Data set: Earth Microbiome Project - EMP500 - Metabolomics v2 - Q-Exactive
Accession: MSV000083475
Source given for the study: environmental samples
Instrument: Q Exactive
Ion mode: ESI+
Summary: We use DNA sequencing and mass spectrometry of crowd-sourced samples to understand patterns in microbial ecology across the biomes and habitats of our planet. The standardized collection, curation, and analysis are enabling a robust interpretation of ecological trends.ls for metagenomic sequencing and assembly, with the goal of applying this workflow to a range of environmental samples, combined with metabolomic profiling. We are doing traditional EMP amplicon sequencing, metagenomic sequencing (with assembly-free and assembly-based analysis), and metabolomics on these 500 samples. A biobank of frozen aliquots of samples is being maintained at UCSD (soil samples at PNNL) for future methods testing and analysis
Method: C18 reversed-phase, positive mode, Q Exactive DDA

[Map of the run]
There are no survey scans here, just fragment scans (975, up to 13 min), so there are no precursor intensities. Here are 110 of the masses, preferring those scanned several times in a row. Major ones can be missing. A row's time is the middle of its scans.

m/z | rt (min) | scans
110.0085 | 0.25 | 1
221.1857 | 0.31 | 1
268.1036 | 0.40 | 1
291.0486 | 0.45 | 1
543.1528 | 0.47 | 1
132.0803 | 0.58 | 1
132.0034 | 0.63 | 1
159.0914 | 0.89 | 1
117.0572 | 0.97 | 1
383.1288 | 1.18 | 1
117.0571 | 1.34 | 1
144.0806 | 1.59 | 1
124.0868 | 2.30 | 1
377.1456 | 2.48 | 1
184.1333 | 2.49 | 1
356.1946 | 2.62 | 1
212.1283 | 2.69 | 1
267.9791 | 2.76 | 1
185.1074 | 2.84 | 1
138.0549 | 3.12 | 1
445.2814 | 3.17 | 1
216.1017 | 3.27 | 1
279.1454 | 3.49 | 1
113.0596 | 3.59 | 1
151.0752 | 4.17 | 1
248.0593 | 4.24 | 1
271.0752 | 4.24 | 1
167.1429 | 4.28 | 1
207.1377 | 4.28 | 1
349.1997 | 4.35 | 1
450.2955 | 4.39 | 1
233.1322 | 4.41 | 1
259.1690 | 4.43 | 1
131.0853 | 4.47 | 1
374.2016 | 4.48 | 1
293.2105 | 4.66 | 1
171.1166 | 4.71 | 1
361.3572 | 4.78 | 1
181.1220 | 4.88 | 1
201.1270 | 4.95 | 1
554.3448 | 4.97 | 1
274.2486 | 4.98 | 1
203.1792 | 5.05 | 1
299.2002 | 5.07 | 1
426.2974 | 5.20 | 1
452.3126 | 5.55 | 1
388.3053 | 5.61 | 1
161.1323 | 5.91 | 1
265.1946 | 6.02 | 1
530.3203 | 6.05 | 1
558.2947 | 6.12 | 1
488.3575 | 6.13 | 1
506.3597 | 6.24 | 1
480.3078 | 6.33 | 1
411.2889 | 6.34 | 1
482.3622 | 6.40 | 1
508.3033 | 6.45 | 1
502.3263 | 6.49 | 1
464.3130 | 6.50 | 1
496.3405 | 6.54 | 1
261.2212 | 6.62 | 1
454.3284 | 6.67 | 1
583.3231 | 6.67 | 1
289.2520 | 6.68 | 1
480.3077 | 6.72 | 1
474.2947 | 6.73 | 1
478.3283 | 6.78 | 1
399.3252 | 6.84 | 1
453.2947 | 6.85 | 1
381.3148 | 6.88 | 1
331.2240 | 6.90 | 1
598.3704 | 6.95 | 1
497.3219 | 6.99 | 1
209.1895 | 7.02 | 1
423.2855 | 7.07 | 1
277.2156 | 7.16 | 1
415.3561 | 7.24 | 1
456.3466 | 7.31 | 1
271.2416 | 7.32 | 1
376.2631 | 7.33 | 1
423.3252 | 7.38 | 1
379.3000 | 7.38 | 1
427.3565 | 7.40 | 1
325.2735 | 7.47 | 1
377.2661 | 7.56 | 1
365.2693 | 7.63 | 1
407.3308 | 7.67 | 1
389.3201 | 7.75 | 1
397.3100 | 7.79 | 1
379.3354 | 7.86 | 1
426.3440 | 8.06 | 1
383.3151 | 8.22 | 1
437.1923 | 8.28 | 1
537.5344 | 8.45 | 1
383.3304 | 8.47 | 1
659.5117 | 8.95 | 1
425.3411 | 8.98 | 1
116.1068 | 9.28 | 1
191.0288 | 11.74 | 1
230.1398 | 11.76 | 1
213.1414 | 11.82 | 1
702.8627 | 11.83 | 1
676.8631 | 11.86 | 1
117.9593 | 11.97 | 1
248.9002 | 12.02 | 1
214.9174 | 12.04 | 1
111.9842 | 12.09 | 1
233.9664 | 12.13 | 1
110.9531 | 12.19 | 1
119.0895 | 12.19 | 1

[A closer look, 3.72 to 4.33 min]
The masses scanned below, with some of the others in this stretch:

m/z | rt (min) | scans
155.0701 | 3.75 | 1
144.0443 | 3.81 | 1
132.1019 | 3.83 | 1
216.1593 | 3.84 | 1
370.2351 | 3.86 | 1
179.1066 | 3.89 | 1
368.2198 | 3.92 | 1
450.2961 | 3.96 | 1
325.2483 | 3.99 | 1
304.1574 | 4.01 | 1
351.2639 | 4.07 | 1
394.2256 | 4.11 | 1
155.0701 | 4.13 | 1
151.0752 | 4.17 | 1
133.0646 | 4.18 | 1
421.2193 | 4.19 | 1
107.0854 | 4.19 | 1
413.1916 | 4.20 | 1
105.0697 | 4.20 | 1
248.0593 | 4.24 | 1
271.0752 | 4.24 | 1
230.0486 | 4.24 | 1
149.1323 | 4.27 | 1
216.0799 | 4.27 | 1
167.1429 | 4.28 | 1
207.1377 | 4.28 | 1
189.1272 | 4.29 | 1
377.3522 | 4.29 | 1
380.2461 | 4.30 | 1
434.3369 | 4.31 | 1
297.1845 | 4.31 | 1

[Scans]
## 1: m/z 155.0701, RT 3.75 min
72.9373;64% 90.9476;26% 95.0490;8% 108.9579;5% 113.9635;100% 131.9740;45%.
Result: Ion formula C8H11O3+; adduct and structure open. Some main peaks are unassigned, so the spectrum may be mixed.

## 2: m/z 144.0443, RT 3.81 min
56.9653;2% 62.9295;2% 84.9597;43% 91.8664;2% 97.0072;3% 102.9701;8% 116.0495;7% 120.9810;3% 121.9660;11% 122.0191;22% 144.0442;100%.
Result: Ion formula C9H6NO+; adduct and structure open. This ion alone may not settle the call.

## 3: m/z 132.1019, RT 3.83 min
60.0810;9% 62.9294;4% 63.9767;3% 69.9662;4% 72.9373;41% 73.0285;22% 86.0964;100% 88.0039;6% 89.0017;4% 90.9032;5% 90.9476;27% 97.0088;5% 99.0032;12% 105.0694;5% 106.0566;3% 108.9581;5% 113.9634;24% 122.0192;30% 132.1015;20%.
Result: Tentatively Leucine, CC(C)CC(N)C(=O)O or a related isomer (C6H13NO2, [M+H]+).

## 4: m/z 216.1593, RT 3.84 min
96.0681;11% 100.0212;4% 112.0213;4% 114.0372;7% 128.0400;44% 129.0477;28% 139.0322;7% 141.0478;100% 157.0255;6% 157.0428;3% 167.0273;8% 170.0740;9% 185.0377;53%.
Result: Ion formula C11H22NO3+; adduct and structure open. A better scan would help confirm this. Some main peaks are unassigned, so the spectrum may be mixed.

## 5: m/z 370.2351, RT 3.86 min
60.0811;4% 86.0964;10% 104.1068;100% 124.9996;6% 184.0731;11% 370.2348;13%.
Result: Tentatively the lipid LPC O-8:0 (C16H36NO6P, [M+H]+). Estimated probability 0.74.
Peak assignments: 60.0811: C3H10N+ | 86.0964: C5H12N+ | 104.1068: C5H14NO+ | 124.9996: C2H6O4P+ | 184.0731: C5H15NO4P+ loss of C11H22O2 | 370.2348: C16H37NO6P+ (precursor)

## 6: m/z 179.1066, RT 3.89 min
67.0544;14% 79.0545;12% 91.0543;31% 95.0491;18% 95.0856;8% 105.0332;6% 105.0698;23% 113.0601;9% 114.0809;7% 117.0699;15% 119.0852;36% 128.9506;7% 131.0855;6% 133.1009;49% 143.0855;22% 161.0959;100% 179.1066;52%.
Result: C11H15O2+; most likely C11H14O2 as [M+H]+. No structure assigned. Estimated probability 0.78.
Peak assignments: 67.0544: C5H7+ loss of C6H8O2 | 79.0545: C6H7+ loss of C5H8O2 | 91.0543: C7H7+ loss of C4H8O2 | 95.0491: C6H7O+ loss of C5H8O | 95.0856: C7H11+ loss of C4H4O2 | 105.0332: C7H5O+ loss of C4H10O | 105.0698: C8H9+ loss of C3H6O2 | 113.0601: C6H9O2+ loss of C5H6 | 117.0699: C9H9+ loss of C2H6O2 | 119.0852: C9H11+ loss of C2H4O2 | 131.0855: C10H11+ loss of CH4O2 | 133.1009: C10H13+ loss of CH2O2 | 143.0855: C11H11+ loss of 2 H2O | 161.0959: C11H13O+ loss of H2O | 179.1066: C11H15O2+ (precursor)

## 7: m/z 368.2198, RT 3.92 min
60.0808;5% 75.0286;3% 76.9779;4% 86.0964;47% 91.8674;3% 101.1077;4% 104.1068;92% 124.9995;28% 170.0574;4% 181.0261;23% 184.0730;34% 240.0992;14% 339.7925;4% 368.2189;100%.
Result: C16H35NO6P+; most likely C16H34NO6P as [M+H]+. No structure assigned. Estimated probability 0.75.
Peak assignments: 60.0808: C3H10N+ | 86.0964: C5H12N+ | 104.1068: C5H14NO+ | 124.9995: C2H6O4P+ | 170.0574: C4H13NO4P+ loss of C12H22O2 | 181.0261: C5H10O5P+ loss of C11H25NO | 184.0730: C5H15NO4P+ loss of C11H20O2 | 240.0992: C8H19NO5P+ loss of C8H16O | 368.2189: C16H35NO6P+ (precursor)

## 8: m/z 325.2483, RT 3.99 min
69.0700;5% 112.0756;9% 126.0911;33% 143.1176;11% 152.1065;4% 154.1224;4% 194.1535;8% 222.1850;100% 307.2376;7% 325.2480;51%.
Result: Ion formula C18H33N2O3+; adduct and structure open. Estimated probability 0.96.
Peak assignments: 69.0700: C5H9+ | 112.0756: C6H10NO+ | 126.0911: C7H12NO+ loss of C11H21NO2 | 143.1176: C7H15N2O+ loss of C11H18O2 | 152.1065: C9H14NO+ loss of C9H19NO2 | 194.1535: C12H20NO+ loss of C6H13NO2 | 222.1850: C14H24NO+ loss of C4H9NO2 | 307.2376: C18H31N2O2+ loss of H2O | 325.2480: C18H33N2O3+ (precursor)

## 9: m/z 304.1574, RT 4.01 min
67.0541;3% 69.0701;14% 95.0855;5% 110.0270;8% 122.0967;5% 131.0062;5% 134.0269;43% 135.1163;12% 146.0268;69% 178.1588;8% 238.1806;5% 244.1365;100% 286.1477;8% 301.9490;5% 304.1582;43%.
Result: Ion formula C14H26NO4S+; adduct and structure open. Estimated probability 0.97.
Peak assignments: 69.0701: C5H9+ | 95.0855: C7H11+ | 110.0270: C2H8NO2S+ loss of C12H18O2 | 122.0967: C8H12N+ loss of C6H14O4S | 134.0269: C4H8NO2S+ loss of C10H18O2 | 135.1163: C10H15+ loss of C4H11NO4S | 146.0268: C5H8NO2S+ loss of C9H18O2 | 178.1588: C12H20N+ loss of C2H6O4S | 238.1806: C14H24NO2+ loss of H2O2S | 244.1365: C12H22NO2S+ loss of C2H4O2 | 286.1477: C14H24NO3S+ loss of H2O | 304.1582: C14H26NO4S+ (precursor)

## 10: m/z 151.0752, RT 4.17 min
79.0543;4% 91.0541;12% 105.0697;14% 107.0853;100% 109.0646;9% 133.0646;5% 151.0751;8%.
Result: C9H11O2+; most likely C9H10O2 as [M+H]+. No structure assigned. Estimated probability 0.99. Class: Benzene and substituted derivatives.
Peak assignments: 79.0543: C6H7+ loss of C3H4O2 | 91.0541: C7H7+ loss of C2H4O2 | 105.0697: C8H9+ loss of CH2O2 | 107.0853: C8H11+ loss of CO2 | 109.0646: C7H9O+ loss of C2H2O | 133.0646: C9H9O+ loss of H2O | 151.0751: C9H11O2+ (precursor)
Possible structures for C9H10O2 [M+H]+ (probability): 3,4-Dimethylbenzoic acid, Cc1ccc(C(=O)O)cc1C: 23% | Hydrocinnamic acid, O=C(O)CCc1ccccc1: 9% | 3,5-dimethylbenzoic acid, Cc1cc(C)cc(C(=O)O)c1: 8% | 2,3-dimethylbenzoic acid, Cc1cccc(C(=O)O)c1C: 7% | 2,4-dimethylbenzoic acid, Cc1ccc(C(=O)O)c(C)c1: 5% | none of these: 48%

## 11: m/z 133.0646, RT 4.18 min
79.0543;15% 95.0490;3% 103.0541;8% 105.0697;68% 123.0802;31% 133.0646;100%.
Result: Appears at about the same time as scan 10, and together they fit one molecule, C9H10O2, as [M+H]+ there and [M+H-H2O]+ here. So this ion is probably C9H9O+.
Peak assignments: 79.0543: C6H7+ loss of C3H2O | 95.0490: C6H7O+ loss of C3H2 | 103.0541: C8H7+ loss of CH2O | 105.0697: C8H9+ loss of CO | 133.0646: C9H9O+ (precursor)

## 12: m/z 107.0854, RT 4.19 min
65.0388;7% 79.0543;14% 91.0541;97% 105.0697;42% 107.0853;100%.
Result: Ion formula C8H11+; adduct and structure open. Estimated probability 1.00.
Peak assignments: 65.0388: C5H5+ loss of C3H6 | 79.0543: C6H7+ loss of C2H4 | 91.0541: C7H7+ loss of CH4 | 107.0853: C8H11+ (precursor)

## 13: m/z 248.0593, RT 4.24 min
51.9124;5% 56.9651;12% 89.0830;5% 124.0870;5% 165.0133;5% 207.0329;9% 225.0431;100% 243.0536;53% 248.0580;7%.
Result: Likely siloxane background ion. Estimated probability 0.95.

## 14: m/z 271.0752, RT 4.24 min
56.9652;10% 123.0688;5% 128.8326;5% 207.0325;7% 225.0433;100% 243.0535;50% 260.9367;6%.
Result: Likely siloxane background ion. Estimated probability 0.95.

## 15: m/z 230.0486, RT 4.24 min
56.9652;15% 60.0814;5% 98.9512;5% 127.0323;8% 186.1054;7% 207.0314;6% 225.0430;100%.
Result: Likely siloxane background ion. Estimated probability 0.95.

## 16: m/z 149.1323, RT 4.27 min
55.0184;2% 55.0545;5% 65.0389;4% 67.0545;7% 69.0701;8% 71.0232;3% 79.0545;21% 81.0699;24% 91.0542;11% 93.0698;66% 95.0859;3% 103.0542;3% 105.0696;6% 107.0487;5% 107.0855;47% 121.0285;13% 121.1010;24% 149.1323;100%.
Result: Ion formula C11H17+; adduct and structure open. Estimated probability 1.00.
Peak assignments: 55.0545: C4H7+ loss of C7H10 | 65.0389: C5H5+ loss of C6H12 | 67.0545: C5H7+ loss of C6H10 | 69.0701: C5H9+ loss of C6H8 | 79.0545: C6H7+ loss of C5H10 | 81.0699: C6H9+ loss of C5H8 | 91.0542: C7H7+ loss of C4H10 | 93.0698: C7H9+ loss of C4H8 | 95.0859: C7H11+ loss of C4H6 | 105.0696: C8H9+ loss of C3H8 | 107.0855: C8H11+ loss of C3H6 | 121.1010: C9H13+ loss of C2H4 | 149.1323: C11H17+ (precursor)

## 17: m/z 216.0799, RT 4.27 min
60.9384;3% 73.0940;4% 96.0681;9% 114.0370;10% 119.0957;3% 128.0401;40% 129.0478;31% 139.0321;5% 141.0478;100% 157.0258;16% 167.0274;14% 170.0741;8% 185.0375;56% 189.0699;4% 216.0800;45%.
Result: Tentatively Ovothiol B, CNC(Cc1c(S)ncn1C)C(=O)O (C8H13N3O2S, [M+H]+). Estimated probability 0.56. Class: Carboxylic acids and derivatives.
Peak assignments: 114.0370: C5H8NS+ loss of C3H6N2O2 | 129.0478: C5H9N2S+ loss of C3H5NO2 | 139.0321: C6H7N2S+ loss of C2H7NO2 | 141.0478: C6H9N2S+ loss of C2H5NO2 | 167.0274: C7H7N2OS+ | 170.0741: C7H12N3S+ loss of CH2O2 | 185.0375: C7H9N2O2S+ loss of CH5N | 189.0699: C7H13N2O2S+ loss of HCN | 216.0800: C8H14N3O2S+ (precursor)
Possible structures for C8H13N3O2S [M+H]+ (probability): Ovothiol B, CNC(Cc1c(S)ncn1C)C(=O)O: 56% | none of these: 44%

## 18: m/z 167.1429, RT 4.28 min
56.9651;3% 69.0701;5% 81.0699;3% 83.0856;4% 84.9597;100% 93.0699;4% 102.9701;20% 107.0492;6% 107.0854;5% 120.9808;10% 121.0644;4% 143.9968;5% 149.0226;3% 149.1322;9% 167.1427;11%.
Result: Ion formula C11H19O+; adduct and structure open. Some main peaks are unassigned, so the spectrum may be mixed.

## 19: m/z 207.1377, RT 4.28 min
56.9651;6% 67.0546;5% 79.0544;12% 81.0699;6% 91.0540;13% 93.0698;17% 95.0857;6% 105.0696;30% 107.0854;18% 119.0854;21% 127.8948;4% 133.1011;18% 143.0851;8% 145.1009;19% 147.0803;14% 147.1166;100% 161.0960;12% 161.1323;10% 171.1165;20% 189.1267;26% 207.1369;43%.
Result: Ion formula C13H19O2+; adduct and structure open. Estimated probability 1.00.
Peak assignments: 67.0546: C5H7+ loss of C8H12O2 | 79.0544: C6H7+ loss of C7H12O2 | 81.0699: C6H9+ loss of C7H10O2 | 91.0540: C7H7+ loss of C6H12O2 | 93.0698: C7H9+ loss of C6H10O2 | 95.0857: C7H11+ loss of C6H8O2 | 105.0696: C8H9+ loss of C5H10O2 | 107.0854: C8H11+ loss of C5H8O2 | 119.0854: C9H11+ loss of C4H8O2 | 133.1011: C10H13+ loss of C3H6O2 | 143.0851: C11H11+ | 145.1009: C11H13+ loss of C2H6O2 | 147.0803: C10H11O+ loss of C3H8O | 147.1166: C11H15+ loss of C2H4O2 | 161.0960: C11H13O+ loss of C2H6O | 161.1323: C12H17+ loss of CH2O2 | 171.1165: C13H15+ loss of 2 H2O | 189.1267: C13H17O+ loss of H2O | 207.1369: C13H19O2+ (precursor)

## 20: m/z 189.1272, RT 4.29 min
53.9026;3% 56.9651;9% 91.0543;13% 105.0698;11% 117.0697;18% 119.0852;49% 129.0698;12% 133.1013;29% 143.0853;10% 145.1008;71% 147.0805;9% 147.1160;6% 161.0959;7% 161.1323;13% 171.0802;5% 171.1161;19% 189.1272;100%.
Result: Ion formula C13H17O+; adduct and structure open. Estimated probability 1.00.
Peak assignments: 91.0543: C7H7+ loss of C6H10O | 105.0698: C8H9+ loss of C5H8O | 117.0697: C9H9+ loss of C4H8O | 119.0852: C9H11+ loss of C4H6O | 129.0698: C10H9+ loss of C3H8O | 133.1013: C10H13+ loss of C3H4O | 143.0853: C11H11+ loss of C2H6O | 145.1008: C11H13+ loss of C2H4O | 147.0805: C10H11O+ loss of C3H6 | 147.1160: C11H15+ loss of C2H2O | 161.0959: C11H13O+ loss of C2H4 | 161.1323: C12H17+ loss of CO | 171.1161: C13H15+ loss of H2O | 189.1272: C13H17O+ (precursor)

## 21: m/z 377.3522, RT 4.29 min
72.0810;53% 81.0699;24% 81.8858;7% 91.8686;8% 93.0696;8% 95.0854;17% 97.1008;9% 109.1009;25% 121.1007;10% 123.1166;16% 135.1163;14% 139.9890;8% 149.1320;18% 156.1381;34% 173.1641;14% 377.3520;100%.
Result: C24H45N2O+; most likely C24H44N2O as [M+H]+. No structure assigned. Estimated probability 0.95. Class: Prenol lipids.
Peak assignments: 72.0810: C4H10N+ | 81.0699: C6H9+ | 93.0696: C7H9+ | 95.0854: C7H11+ | 97.1008: C7H13+ | 109.1009: C8H13+ | 121.1007: C9H13+ | 123.1166: C9H15+ | 135.1163: C10H15+ | 149.1320: C11H17+ | 156.1381: C9H18NO+ | 173.1641: C9H21N2O+ | 377.3520: C24H45N2O+ (precursor)

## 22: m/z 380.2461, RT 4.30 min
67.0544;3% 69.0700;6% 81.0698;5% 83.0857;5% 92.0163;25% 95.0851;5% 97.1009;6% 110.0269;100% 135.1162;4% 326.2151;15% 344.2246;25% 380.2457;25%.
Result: Mass differences fit 2 H2O to 344.2246, 3 H2O to 326.2151. Ranked ion formulas (unconfirmed): C18H38NO5S+ 0.79. If right, neutral C18H37NO5S, [M+H]+. If C18H38NO5S+: assigned ions: 344.2246 C18H34NO3S+, 326.2151 C18H32NO2S+, 110.0269 C2H8NO2S+, 97.1009 C7H13+, 95.0851 C7H11+, 92.0163 C2H6NOS+, 83.0857 C6H11+, 81.0698 C6H9+, 69.0700 C5H9+.

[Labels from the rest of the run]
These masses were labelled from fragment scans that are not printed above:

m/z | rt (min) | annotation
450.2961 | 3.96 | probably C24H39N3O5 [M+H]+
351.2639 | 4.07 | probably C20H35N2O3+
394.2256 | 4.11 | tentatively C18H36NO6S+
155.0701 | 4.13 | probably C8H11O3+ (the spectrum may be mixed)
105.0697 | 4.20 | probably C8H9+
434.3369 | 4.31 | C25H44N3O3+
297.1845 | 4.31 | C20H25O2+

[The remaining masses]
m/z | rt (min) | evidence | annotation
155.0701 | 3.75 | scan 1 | probably C8H11O3+ (the spectrum may be mixed)
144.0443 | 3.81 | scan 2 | probably C9H6NO+
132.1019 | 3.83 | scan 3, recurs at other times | tentatively Leucine or an isomer, C6H13NO2 [M+H]+ (perhaps background, or a peak's tail)
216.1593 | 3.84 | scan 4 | probably C11H22NO3+ (the spectrum may be mixed)
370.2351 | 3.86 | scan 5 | tentatively LPC O-8:0, C16H36NO6P [M+H]+
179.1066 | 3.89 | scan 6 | probably C11H14O2 [M+H]+
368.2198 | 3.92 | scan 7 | probably C16H34NO6P [M+H]+
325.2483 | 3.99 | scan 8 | C18H33N2O3+
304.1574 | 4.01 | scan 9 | C14H26NO4S+
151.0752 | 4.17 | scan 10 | probably C9H10O2 [M+H]+
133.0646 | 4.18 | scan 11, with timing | probably [M+H-H2O]+ of the molecule that gives 151.0752 (C9H10O2)
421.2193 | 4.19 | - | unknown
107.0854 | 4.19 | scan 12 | C8H11+
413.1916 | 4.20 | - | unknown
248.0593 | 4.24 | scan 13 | probably a siloxane background ion
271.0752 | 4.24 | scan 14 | probably a siloxane background ion
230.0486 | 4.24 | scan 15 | probably a siloxane background ion
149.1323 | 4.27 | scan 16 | C11H17+
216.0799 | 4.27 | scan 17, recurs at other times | tentatively Ovothiol B, C8H13N3O2S [M+H]+ (perhaps background, or a peak's tail)
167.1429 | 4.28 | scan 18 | probably C11H19O+ (the spectrum may be mixed)
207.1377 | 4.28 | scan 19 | C13H19O2+
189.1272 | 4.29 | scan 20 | C13H17O+
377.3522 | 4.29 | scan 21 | probably C24H44N2O [M+H]+
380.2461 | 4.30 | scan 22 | unknown

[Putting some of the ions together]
- At 4.17 min, 2 masses probably come from one molecule, C9H10O2: 151.0752 [M+H]+ and 133.0646 [M+H-H2O]+.